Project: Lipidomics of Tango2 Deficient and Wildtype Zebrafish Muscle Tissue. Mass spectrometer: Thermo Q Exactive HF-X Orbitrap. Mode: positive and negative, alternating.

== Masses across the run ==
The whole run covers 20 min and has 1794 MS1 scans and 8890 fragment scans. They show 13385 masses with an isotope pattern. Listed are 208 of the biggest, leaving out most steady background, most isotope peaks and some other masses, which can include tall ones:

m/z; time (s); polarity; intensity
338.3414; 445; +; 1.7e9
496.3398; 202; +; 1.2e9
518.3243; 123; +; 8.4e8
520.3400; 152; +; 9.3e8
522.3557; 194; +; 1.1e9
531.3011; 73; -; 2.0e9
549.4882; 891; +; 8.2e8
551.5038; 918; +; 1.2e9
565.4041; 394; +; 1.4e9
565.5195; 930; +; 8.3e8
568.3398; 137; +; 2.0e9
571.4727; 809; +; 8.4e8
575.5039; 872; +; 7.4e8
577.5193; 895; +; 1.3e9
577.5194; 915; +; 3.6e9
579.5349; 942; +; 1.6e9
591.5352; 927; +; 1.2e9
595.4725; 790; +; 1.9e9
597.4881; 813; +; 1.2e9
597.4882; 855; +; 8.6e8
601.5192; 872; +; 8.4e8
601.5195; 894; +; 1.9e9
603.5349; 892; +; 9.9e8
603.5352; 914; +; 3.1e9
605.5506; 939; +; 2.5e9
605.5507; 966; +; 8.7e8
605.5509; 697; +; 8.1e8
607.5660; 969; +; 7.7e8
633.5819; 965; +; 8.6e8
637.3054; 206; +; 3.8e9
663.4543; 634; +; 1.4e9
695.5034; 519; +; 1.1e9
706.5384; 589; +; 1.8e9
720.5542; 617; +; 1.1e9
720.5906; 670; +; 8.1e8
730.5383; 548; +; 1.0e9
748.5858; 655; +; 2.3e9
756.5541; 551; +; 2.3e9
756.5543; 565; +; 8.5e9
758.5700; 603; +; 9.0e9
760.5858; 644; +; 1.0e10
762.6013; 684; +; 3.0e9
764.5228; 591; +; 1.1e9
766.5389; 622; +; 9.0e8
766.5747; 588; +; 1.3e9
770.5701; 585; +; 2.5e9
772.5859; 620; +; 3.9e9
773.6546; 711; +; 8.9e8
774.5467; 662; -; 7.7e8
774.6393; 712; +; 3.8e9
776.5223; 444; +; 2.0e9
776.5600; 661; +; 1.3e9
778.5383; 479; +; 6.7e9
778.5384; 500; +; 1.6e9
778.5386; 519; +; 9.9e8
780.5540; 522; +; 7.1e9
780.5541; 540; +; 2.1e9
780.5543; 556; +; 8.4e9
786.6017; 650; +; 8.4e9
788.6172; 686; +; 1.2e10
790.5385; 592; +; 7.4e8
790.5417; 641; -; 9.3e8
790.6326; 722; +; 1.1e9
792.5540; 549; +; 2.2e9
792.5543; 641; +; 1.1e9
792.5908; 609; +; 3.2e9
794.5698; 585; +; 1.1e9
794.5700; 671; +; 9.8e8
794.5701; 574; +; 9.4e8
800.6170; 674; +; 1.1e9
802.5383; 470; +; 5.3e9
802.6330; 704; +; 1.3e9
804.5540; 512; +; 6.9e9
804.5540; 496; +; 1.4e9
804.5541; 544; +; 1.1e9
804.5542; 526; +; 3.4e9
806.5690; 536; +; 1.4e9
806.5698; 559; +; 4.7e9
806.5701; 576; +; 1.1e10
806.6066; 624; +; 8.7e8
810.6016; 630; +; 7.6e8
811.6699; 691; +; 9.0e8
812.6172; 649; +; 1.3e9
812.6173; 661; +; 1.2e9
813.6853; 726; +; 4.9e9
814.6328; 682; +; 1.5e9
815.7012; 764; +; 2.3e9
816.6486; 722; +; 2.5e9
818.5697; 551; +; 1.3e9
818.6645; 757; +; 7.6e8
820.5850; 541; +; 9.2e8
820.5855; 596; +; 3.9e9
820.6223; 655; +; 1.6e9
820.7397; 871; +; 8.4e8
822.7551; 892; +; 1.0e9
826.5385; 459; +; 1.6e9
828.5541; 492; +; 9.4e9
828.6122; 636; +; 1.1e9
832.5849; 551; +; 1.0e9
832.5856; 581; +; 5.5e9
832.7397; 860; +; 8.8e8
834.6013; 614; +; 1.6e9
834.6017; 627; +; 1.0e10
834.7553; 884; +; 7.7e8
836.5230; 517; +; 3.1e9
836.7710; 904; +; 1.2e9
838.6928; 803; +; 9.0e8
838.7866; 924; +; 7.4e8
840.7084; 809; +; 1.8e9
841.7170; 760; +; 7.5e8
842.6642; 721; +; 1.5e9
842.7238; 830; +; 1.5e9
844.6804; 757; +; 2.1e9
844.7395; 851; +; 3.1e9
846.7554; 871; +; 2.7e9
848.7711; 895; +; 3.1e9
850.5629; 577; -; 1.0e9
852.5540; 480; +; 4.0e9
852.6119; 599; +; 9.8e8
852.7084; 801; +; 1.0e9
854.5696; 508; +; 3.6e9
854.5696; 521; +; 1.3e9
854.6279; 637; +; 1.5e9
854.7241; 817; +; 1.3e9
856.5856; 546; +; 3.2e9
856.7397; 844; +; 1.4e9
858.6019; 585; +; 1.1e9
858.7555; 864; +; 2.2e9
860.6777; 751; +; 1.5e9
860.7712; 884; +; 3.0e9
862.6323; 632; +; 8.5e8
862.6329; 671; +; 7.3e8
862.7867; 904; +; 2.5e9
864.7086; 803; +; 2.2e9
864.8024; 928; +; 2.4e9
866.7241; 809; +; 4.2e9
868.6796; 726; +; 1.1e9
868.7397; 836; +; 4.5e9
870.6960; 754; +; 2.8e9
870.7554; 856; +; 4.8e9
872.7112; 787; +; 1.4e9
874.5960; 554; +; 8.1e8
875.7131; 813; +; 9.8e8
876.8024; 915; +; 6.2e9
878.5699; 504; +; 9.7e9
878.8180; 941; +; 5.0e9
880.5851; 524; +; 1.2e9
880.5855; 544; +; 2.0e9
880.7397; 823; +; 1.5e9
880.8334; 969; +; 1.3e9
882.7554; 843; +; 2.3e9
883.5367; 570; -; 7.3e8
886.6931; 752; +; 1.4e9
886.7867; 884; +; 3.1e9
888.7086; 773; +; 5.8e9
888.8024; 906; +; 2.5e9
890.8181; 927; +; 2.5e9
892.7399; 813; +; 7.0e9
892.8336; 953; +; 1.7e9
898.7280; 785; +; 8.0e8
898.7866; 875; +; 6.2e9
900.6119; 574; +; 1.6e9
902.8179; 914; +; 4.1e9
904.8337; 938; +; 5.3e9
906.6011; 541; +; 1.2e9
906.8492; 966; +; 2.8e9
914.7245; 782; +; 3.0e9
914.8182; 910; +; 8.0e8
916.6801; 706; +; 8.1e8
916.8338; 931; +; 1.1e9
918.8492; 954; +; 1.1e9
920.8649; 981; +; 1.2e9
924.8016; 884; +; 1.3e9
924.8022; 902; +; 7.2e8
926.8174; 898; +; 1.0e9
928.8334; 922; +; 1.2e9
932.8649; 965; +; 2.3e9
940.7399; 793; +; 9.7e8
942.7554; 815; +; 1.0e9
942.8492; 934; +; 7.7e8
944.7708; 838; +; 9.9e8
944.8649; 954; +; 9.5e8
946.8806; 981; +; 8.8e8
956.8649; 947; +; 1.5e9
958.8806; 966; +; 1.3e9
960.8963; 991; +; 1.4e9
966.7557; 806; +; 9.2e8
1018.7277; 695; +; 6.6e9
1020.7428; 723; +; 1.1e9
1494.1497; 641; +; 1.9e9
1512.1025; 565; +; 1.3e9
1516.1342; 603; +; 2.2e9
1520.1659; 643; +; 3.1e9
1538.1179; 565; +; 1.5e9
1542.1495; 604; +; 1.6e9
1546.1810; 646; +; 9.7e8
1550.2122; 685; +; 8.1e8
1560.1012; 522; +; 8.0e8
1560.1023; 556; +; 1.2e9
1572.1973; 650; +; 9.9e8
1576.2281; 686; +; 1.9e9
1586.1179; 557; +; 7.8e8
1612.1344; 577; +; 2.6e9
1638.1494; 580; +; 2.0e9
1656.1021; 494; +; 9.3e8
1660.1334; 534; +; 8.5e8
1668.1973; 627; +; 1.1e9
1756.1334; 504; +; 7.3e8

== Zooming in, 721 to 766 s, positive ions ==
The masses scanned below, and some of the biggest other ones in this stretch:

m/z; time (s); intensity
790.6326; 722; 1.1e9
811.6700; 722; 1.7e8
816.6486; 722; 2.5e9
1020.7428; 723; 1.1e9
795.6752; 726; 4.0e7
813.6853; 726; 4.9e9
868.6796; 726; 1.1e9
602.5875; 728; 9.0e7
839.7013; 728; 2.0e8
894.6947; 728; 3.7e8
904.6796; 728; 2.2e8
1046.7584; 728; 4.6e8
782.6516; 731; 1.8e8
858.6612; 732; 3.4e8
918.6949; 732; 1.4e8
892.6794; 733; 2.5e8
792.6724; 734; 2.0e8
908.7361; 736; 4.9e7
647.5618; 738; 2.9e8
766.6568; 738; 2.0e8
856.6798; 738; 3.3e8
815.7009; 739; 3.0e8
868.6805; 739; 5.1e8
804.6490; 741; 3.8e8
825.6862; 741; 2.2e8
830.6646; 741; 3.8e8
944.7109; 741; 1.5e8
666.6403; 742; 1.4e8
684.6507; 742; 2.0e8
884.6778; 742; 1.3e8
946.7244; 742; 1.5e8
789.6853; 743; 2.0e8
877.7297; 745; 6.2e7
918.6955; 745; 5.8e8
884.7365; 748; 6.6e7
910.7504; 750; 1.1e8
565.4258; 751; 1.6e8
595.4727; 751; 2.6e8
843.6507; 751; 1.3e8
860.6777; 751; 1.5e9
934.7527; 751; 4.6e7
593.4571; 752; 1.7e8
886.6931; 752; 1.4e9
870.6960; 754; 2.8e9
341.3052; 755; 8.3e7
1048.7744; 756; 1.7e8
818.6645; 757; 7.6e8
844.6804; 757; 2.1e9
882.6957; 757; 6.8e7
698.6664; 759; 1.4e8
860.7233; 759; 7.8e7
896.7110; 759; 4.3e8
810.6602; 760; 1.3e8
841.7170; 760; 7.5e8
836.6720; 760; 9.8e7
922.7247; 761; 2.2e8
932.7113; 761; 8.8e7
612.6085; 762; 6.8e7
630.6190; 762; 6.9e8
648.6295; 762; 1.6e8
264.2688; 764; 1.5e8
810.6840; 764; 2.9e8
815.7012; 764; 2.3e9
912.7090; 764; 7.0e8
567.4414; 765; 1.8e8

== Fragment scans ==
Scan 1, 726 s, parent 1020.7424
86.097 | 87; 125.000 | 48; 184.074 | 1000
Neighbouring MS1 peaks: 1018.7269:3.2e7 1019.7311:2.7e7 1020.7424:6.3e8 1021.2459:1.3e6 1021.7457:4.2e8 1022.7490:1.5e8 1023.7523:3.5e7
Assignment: [M+H]+ of PC 54:11, C62H102NO8P.
Assigned peaks: m/z 184.074 C5H15NO4P+; m/z 125.000 C2H6O4P+; m/z 86.097 C5H12N+

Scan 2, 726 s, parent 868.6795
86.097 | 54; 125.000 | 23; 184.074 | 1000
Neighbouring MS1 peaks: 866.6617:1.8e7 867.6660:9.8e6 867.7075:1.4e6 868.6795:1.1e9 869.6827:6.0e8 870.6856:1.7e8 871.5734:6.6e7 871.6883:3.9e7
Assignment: Ion C50H95NO8P+, likely [M+H]+ of C50H94NO8P; structure open.
Assigned peaks: m/z 184.074 C5H15NO4P+; m/z 86.097 C5H12N+

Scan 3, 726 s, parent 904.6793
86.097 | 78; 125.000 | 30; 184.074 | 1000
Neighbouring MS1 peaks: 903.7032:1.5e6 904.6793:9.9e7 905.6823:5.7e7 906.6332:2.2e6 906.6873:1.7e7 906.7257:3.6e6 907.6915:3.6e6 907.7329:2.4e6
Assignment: Ion C53H95NO8P+, likely [M+H]+ of C53H94NO8P; structure open.
Assigned peaks: m/z 184.074 C5H15NO4P+; m/z 86.097 C5H12N+

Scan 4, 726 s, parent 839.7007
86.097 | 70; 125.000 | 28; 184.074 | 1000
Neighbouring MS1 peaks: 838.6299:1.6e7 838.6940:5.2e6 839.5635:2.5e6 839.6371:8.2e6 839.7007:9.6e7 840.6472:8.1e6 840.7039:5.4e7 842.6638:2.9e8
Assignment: sphingomyelin; SM 44:3;O2; C49H95N2O6P; [M+H]+.
Assigned peaks: m/z 184.074 C5H15NO4P+; m/z 86.097 C5H12N+

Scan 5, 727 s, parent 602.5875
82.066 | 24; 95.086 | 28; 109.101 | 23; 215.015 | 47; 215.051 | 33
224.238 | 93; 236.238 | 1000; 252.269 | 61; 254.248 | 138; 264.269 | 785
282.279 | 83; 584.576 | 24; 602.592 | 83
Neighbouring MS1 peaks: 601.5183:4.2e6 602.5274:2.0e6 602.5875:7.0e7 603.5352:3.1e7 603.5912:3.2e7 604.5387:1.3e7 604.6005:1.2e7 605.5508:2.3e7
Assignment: Ion formula C40H76NO2+; adduct and structure open. Class: Sphingolipids.
Assigned peaks: m/z 602.592 C40H76NO2+ (precursor); m/z 264.269 C18H34N+; m/z 254.248 C16H32NO+; m/z 252.269 C17H34N+; m/z 236.238 C16H30N+; m/z 224.238 C15H30N+

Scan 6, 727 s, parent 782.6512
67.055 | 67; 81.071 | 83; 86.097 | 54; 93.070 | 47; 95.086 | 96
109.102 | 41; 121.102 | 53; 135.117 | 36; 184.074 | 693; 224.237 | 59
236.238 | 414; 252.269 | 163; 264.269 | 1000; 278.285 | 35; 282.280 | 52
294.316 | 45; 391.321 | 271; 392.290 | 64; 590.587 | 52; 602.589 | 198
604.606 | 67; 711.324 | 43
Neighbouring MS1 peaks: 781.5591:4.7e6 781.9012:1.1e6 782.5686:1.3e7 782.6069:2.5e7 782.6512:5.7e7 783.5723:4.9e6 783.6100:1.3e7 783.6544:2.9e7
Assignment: Level 3: HexCer 40:2;O2 | C46H87NO8 | [M+H]+. Sum composition; the individual chains are not resolved.
Assigned peaks: m/z 604.606 C40H78NO2+; m/z 602.589 C40H76NO2+; m/z 391.321 C25H43O3+; m/z 294.316 C20H40N+; m/z 282.280 C18H36NO+; m/z 264.269 C18H34N+; m/z 252.269 C17H34N+; m/z 236.238 C16H30N+; m/z 121.102 C9H13+; m/z 109.102 C8H13+; m/z 95.086 C7H11+; m/z 93.070 C7H9+; m/z 81.071 C6H9+; m/z 67.055 C5H7+

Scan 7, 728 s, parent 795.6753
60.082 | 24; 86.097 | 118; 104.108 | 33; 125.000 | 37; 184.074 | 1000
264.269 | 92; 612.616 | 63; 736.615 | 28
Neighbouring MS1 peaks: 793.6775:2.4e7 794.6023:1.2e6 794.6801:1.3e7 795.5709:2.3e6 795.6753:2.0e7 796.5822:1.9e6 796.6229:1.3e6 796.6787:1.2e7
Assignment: A weak lead: SM 42:2;O2, C47H93N2O6P, [M+H-H2O]+. This ion alone may not settle the call.
Assigned peaks: m/z 264.269 C18H34N+; m/z 184.074 C5H15NO4P+; m/z 86.097 C5H12N+

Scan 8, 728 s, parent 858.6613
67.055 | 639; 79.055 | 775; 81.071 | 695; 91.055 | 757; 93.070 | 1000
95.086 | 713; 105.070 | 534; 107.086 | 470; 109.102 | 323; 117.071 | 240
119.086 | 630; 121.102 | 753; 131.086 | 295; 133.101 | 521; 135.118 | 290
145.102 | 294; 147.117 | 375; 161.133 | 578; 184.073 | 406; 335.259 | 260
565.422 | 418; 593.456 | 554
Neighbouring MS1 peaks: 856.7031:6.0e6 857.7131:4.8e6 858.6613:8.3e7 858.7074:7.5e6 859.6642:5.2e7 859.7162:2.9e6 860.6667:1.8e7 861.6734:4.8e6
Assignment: Level 4: C55H84O6 | [M+NH4]+.
Assigned peaks: m/z 335.259 C21H35O3+; m/z 161.133 C12H17+; m/z 147.117 C11H15+; m/z 145.102 C11H13+; m/z 135.118 C10H15+; m/z 133.101 C10H13+; m/z 131.086 C10H11+; m/z 121.102 C9H13+; m/z 119.086 C9H11+; m/z 117.071 C9H9+; m/z 109.102 C8H13+; m/z 107.086 C8H11+; m/z 105.070 C8H9+; m/z 95.086 C7H11+; m/z 93.070 C7H9+; m/z 91.055 C7H7+; m/z 81.071 C6H9+; m/z 79.055 C6H7+; m/z 67.055 C5H7+

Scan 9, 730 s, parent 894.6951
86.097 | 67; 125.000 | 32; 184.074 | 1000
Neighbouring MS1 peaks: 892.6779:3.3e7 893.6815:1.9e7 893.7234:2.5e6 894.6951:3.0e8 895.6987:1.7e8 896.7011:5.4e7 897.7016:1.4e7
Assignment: Ion C52H97NO8P+, likely [M+H]+ of C52H96NO8P; structure open.
Assigned peaks: m/z 184.074 C5H15NO4P+; m/z 86.097 C5H12N+

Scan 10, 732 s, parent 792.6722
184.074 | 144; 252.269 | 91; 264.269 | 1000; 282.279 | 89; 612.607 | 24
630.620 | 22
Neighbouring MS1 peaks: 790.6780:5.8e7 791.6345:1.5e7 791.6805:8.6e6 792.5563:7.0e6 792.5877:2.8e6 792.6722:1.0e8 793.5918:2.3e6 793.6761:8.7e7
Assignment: Likely the lipid HexCer 42:2;O2 (C48H91NO8, [M+H-H2O]+).
Assigned peaks: m/z 264.269 C18H34N+; m/z 252.269 C17H34N+

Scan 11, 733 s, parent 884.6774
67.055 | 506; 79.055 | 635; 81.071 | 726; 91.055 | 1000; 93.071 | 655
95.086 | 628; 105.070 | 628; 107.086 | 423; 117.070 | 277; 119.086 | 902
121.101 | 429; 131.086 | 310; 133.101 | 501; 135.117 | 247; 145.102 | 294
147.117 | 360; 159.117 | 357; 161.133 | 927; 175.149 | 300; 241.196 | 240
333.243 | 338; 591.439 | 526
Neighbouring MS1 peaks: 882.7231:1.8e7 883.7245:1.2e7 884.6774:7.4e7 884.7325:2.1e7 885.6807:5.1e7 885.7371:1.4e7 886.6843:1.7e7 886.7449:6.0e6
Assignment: Ion C57H90NO6+, likely [M+NH4]+ of C57H86O6; structure open.
Assigned peaks: m/z 333.243 C21H33O3+; m/z 241.196 C18H25+; m/z 175.149 C13H19+; m/z 161.133 C12H17+; m/z 159.117 C12H15+; m/z 147.117 C11H15+; m/z 145.102 C11H13+; m/z 135.117 C10H15+; m/z 133.101 C10H13+; m/z 131.086 C10H11+; m/z 121.101 C9H13+; m/z 119.086 C9H11+; m/z 117.070 C9H9+; m/z 107.086 C8H11+; m/z 105.070 C8H9+; m/z 95.086 C7H11+; m/z 93.071 C7H9+; m/z 91.055 C7H7+; m/z 81.071 C6H9+; m/z 79.055 C6H7+; m/z 67.055 C5H7+

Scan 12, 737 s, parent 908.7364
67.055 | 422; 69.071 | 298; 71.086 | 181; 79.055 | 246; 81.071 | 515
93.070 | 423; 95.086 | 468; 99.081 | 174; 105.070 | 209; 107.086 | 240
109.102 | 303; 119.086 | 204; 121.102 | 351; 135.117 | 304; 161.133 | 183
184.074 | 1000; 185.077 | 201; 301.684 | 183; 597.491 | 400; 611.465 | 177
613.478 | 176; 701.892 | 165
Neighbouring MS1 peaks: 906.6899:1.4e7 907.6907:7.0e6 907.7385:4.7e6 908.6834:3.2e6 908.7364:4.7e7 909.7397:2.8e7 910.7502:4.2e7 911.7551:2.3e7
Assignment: By mass alone: 161.133 C12H17+, 121.102 C9H13+, 119.086 C9H11+, 109.102 C8H13+, 107.086 C8H11+, 105.070 C8H9+, 99.081 C6H11O+, 95.086 C7H11+, 93.070 C7H9+, 81.071 C6H9+, 79.055 C6H7+, 71.086 C5H11+, 69.071 C5H9+, 67.055 C5H7+.

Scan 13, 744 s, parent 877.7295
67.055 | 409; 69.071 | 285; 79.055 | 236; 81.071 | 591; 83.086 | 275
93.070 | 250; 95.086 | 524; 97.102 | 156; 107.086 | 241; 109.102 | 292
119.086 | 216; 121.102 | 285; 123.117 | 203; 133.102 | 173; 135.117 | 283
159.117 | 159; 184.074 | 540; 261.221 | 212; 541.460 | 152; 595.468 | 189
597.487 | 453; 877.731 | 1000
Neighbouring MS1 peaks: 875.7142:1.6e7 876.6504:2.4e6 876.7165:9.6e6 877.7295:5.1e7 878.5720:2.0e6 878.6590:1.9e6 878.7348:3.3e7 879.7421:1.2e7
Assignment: By mass alone: 159.117 C12H15+, 135.117 C10H15+, 133.102 C10H13+, 123.117 C9H15+, 121.102 C9H13+, 119.086 C9H11+, 109.102 C8H13+, 107.086 C8H11+, 97.102 C7H13+, 95.086 C7H11+, 93.070 C7H9+, 83.086 C6H11+, 81.071 C6H9+, 79.055 C6H7+, 69.071 C5H9+, 67.055 C5H7+.

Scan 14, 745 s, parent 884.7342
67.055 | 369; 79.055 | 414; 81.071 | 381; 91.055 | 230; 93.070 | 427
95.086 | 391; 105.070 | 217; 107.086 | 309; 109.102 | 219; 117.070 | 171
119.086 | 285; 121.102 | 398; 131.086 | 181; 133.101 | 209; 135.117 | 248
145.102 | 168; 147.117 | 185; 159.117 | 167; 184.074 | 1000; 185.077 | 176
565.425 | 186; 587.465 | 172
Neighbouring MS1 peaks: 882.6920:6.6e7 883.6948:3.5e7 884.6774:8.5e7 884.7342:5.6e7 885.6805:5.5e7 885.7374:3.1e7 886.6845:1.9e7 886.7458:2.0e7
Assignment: By mass alone: 159.117 C12H15+, 147.117 C11H15+, 145.102 C11H13+, 135.117 C10H15+, 133.101 C10H13+, 131.086 C10H11+, 121.102 C9H13+, 119.086 C9H11+, 117.070 C9H9+, 109.102 C8H13+, 107.086 C8H11+, 105.070 C8H9+, 95.086 C7H11+, 93.070 C7H9+, 91.055 C7H7+, 81.071 C6H9+, 79.055 C6H7+, 67.055 C5H7+. Often a marker: 91.055 (benzyl or tropylium); isomers are possible. The spectrum may be mixed.

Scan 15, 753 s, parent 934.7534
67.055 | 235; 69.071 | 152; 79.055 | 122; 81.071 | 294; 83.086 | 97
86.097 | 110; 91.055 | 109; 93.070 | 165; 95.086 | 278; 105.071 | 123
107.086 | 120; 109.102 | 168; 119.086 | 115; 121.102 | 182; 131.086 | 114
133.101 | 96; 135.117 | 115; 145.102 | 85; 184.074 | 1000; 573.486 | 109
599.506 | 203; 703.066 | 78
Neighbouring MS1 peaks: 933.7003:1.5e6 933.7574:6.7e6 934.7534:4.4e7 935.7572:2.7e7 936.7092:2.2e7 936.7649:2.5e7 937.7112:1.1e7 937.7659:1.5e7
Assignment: By mass alone: 145.102 C11H13+, 133.101 C10H13+, 131.086 C10H11+, 121.102 C9H13+, 119.086 C9H11+, 109.102 C8H13+, 107.086 C8H11+, 105.071 C8H9+, 95.086 C7H11+, 93.070 C7H9+, 91.055 C7H7+, 86.097 C5H12N+, 83.086 C6H11+, 81.071 C6H9+, 79.055 C6H7+, 69.071 C5H9+, 67.055 C5H7+.

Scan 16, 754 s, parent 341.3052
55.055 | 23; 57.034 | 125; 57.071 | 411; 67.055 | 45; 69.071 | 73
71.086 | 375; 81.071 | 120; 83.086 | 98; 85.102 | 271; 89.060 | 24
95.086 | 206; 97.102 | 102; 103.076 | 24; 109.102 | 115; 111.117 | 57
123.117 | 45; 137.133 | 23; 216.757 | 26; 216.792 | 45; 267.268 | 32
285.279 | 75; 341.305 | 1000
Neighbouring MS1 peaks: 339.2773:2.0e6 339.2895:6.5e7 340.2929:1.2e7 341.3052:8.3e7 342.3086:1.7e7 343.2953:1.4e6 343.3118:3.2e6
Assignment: A weak lead: MG 18:0, C21H42O4, [M+H-H2O]+.
Assigned peaks: m/z 341.305 C21H41O3+ (precursor); m/z 285.279 C18H37O2+ (loss of C3H4O); m/z 267.268 C18H35O+ (loss of C3H6O2); m/z 137.133 C10H17+; m/z 123.117 C9H15+; m/z 111.117 C8H15+; m/z 109.102 C8H13+; m/z 103.076 C5H11O2+; m/z 97.102 C7H13+; m/z 95.086 C7H11+; m/z 85.102 C6H13+; m/z 83.086 C6H11+; m/z 81.071 C6H9+; m/z 71.086 C5H11+; m/z 69.071 C5H9+; m/z 67.055 C5H7+; m/z 57.071 C4H9+; m/z 57.034 C3H5O+; m/z 55.055 C4H7+

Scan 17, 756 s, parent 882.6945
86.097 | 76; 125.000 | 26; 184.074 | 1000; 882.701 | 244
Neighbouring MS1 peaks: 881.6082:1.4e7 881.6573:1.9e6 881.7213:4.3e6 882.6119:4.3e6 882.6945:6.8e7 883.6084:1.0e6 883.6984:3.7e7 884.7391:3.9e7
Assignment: Tentative composition C51H97NO8P+. Class: Glycerophospholipids.
Assigned peaks: m/z 882.701 C51H97NO8P+ (precursor); m/z 184.074 C5H15NO4P+; m/z 86.097 C5H12N+

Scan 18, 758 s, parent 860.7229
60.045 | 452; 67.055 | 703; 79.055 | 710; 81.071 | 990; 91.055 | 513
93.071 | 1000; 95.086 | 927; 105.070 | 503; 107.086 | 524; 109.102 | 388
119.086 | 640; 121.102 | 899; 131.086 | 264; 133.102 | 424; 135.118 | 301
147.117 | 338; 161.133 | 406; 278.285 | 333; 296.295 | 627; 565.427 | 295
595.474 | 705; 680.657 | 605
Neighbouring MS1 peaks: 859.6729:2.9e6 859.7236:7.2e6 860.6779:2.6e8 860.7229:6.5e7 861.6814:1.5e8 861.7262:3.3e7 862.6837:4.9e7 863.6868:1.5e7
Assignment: Ion C49H98NO10+, likely [M+H]+ of C49H97NO10; structure open. This scan alone may not settle the call. The spectrum may be mixed.
Assigned peaks: m/z 680.657 C43H86NO4+; m/z 278.285 C19H36N+; m/z 161.133 C12H17+; m/z 147.117 C11H15+; m/z 135.118 C10H15+; m/z 133.102 C10H13+; m/z 131.086 C10H11+; m/z 121.102 C9H13+; m/z 119.086 C9H11+; m/z 109.102 C8H13+; m/z 107.086 C8H11+; m/z 105.070 C8H9+; m/z 95.086 C7H11+; m/z 93.071 C7H9+; m/z 91.055 C7H7+; m/z 81.071 C6H9+; m/z 79.055 C6H7+; m/z 67.055 C5H7+; m/z 60.045 C2H6NO+

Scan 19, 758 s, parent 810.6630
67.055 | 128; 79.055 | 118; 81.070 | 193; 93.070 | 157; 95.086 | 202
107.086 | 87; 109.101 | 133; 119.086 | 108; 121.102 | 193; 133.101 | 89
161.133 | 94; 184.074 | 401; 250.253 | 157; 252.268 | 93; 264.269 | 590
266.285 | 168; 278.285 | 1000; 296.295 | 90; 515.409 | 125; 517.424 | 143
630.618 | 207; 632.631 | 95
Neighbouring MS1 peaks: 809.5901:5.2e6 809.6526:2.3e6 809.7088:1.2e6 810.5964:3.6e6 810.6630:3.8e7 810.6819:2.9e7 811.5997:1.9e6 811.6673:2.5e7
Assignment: By mass alone: 161.133 C12H17+, 133.101 C10H13+, 121.102 C9H13+, 119.086 C9H11+, 109.101 C8H13+, 107.086 C8H11+, 95.086 C7H11+, 93.070 C7H9+, 81.070 C6H9+, 79.055 C6H7+, 67.055 C5H7+.

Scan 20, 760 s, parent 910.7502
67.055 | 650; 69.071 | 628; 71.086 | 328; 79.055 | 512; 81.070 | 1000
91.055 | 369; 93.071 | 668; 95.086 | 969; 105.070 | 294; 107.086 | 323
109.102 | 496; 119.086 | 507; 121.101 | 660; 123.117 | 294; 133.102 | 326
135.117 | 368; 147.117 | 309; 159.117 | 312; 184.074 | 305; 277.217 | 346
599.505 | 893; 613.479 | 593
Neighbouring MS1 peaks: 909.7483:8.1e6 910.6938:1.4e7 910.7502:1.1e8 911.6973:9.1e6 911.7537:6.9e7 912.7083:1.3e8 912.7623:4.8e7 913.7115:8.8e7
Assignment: By mass alone: 159.117 C12H15+, 147.117 C11H15+, 135.117 C10H15+, 133.102 C10H13+, 123.117 C9H15+, 121.101 C9H13+, 119.086 C9H11+, 109.102 C8H13+, 107.086 C8H11+, 105.070 C8H9+, 95.086 C7H11+, 93.071 C7H9+, 91.055 C7H7+, 81.070 C6H9+, 79.055 C6H7+, 71.086 C5H11+, 69.071 C5H9+, 67.055 C5H7+. Often a marker: 91.055 (benzyl or tropylium); isomers are possible. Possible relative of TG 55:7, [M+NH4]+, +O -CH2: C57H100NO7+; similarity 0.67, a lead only.

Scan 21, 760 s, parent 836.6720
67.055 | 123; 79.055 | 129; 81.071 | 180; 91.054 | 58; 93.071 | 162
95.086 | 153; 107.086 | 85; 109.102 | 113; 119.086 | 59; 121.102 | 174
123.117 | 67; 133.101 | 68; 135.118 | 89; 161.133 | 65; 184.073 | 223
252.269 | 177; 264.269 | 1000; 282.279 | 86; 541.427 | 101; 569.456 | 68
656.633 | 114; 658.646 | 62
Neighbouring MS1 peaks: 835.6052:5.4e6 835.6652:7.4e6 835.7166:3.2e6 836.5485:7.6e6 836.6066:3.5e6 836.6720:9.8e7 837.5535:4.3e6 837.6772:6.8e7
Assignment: By mass alone: 161.133 C12H17+, 135.118 C10H15+, 133.101 C10H13+, 123.117 C9H15+, 121.102 C9H13+, 119.086 C9H11+, 109.102 C8H13+, 107.086 C8H11+, 95.086 C7H11+, 93.071 C7H9+, 91.054 C7H7+, 81.071 C6H9+, 79.055 C6H7+, 67.055 C5H7+.

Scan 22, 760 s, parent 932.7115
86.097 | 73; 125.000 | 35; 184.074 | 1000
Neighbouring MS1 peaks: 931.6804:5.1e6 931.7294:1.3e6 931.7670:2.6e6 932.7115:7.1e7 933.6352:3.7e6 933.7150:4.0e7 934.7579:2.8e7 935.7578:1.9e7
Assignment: Tentative composition C55H99NO8P+.
Assigned peaks: m/z 184.074 C5H15NO4P+; m/z 86.097 C5H12N+

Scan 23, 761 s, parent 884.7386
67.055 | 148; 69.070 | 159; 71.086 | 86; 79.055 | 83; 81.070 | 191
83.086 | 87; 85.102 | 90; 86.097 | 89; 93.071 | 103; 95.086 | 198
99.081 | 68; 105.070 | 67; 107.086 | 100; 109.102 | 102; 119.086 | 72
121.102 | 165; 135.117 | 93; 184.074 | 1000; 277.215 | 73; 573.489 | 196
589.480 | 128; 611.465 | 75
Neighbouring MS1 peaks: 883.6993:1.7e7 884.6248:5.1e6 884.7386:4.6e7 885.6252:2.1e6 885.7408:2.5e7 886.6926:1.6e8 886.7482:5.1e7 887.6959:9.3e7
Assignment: By mass alone: 135.117 C10H15+, 121.102 C9H13+, 119.086 C9H11+, 109.102 C8H13+, 107.086 C8H11+, 99.081 C6H11O+, 95.086 C7H11+, 93.071 C7H9+, 86.097 C5H12N+, 85.102 C6H13+, 83.086 C6H11+, 81.070 C6H9+, 79.055 C6H7+, 71.086 C5H11+, 69.070 C5H9+, 67.055 C5H7+.

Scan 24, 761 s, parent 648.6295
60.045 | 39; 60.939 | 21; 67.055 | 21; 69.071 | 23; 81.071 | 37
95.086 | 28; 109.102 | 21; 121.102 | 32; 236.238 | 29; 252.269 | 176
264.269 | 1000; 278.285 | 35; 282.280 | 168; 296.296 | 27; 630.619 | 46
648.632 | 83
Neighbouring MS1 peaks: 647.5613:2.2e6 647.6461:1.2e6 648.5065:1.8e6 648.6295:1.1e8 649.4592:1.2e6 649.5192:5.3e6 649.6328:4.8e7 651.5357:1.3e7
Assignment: [M+H]+ of Cer 18:1;O2/24:1, C42H81NO3 (rule-based lipid annotation).
Assigned peaks: m/z 648.632 C42H82NO3+ (precursor); m/z 630.619 C42H80NO2+ (loss of H2O); m/z 282.280 C18H36NO+; m/z 264.269 C18H34N+; m/z 252.269 C17H34N+

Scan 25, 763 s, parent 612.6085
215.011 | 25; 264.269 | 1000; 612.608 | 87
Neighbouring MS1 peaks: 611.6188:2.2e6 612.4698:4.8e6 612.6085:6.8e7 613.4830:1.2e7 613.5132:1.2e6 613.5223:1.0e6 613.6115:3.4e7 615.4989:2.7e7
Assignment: Tentative formulas, best first: C42H78NO+, score 0.79.

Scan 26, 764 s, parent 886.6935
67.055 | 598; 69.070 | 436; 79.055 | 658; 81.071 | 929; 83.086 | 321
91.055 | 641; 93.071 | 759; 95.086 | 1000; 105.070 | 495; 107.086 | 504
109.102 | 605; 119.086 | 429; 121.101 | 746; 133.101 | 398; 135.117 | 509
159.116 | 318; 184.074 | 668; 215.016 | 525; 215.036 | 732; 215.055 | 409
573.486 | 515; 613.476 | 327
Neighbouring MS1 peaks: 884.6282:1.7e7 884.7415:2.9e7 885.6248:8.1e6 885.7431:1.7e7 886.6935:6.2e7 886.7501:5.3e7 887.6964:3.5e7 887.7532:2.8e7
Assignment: By mass alone: 135.117 C10H15+, 133.101 C10H13+, 121.101 C9H13+, 119.086 C9H11+, 109.102 C8H13+, 107.086 C8H11+, 105.070 C8H9+, 95.086 C7H11+, 93.071 C7H9+, 91.055 C7H7+, 83.086 C6H11+, 81.071 C6H9+, 79.055 C6H7+, 69.070 C5H9+, 67.055 C5H7+. Often a marker: 91.055 (benzyl or tropylium); isomers are possible. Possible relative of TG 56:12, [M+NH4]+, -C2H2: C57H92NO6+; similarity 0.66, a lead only.

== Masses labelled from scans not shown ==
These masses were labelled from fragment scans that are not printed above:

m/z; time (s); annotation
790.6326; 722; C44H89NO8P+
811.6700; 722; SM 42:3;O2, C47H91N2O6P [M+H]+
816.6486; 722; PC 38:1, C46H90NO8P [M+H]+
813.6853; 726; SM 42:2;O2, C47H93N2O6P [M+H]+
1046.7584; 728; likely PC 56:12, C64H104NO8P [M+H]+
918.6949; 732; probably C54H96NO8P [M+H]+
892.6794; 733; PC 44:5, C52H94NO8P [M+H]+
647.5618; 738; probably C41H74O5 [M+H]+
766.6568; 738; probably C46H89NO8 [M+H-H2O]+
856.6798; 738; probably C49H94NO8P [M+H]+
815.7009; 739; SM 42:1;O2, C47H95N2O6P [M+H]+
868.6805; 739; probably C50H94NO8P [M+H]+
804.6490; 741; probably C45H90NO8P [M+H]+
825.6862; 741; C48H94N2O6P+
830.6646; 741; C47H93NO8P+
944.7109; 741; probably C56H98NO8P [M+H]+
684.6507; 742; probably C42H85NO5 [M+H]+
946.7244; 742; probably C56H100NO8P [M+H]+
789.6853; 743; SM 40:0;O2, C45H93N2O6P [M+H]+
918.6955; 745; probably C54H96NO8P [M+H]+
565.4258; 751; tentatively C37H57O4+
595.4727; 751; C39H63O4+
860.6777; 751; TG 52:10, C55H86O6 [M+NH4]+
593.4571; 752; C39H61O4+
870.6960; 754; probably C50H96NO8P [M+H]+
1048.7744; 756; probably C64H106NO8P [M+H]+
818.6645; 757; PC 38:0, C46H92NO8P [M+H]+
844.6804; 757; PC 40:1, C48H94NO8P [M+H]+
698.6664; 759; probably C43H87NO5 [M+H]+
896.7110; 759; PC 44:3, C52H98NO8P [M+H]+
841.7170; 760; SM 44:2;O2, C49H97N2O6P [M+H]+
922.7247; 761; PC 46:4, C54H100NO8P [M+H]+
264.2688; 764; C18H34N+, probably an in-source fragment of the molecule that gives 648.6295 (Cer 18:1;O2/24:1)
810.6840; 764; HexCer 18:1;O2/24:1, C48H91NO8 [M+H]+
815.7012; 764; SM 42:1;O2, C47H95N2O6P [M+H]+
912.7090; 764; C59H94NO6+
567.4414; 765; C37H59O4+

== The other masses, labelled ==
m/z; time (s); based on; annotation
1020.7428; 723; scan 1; PC 54:11, C62H102NO8P [M+H]+
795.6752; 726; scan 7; tentatively SM 42:2;O2, C47H93N2O6P [M+H-H2O]+
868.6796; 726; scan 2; probably C50H94NO8P [M+H]+
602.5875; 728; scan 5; C40H76NO2+
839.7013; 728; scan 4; SM 44:3;O2, C49H95N2O6P [M+H]+
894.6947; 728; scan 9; probably C52H96NO8P [M+H]+
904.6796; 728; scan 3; probably C53H94NO8P [M+H]+
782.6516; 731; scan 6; HexCer 40:2;O2, C46H87NO8 [M+H]+
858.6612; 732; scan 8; probably C55H84O6 [M+NH4]+
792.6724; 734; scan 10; likely HexCer 42:2;O2, C48H91NO8 [M+H-H2O]+
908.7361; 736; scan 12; unknown
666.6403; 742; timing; probably [M+H-H2O]+ of the molecule that gives 684.6507 (C42H85NO5)
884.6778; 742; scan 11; probably C57H86O6 [M+NH4]+
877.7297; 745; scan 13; unknown
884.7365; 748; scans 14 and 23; unknown
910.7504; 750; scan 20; unknown
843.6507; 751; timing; probably [M+H]+ of the molecule that gives 860.6777 (TG 52:10)
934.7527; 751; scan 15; unknown
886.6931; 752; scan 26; unknown
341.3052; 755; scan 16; tentatively MG 18:0, C21H42O4 [M+H-H2O]+
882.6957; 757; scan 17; tentatively C51H97NO8P+
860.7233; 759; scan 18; probably C49H97NO10 [M+H]+ (the spectrum may be mixed)
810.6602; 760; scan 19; unknown
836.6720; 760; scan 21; unknown
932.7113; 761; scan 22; tentatively C55H99NO8P+
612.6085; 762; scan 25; unknown
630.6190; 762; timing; probably [M+H-H2O]+ of the molecule that gives 648.6295 (Cer 18:1;O2/24:1)
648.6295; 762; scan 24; Cer 18:1;O2/24:1, C42H81NO3 [M+H]+

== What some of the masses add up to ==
- At 742 s, 2 masses probably come from one molecule, C42H85NO5: 684.6507 [M+H]+ and 666.6403 [M+H-H2O]+.
- At 751 s, 2 masses probably come from one molecule, TG 52:10 (C55H86O6): 860.6777 [M+NH4]+ and 843.6507 [M+H]+.
- At 762 s, 3 masses probably come from one molecule, Cer 18:1;O2/24:1 (C42H81NO3): 648.6295 [M+H]+, 630.6190 [M+H-H2O]+ and 264.2688 fragment.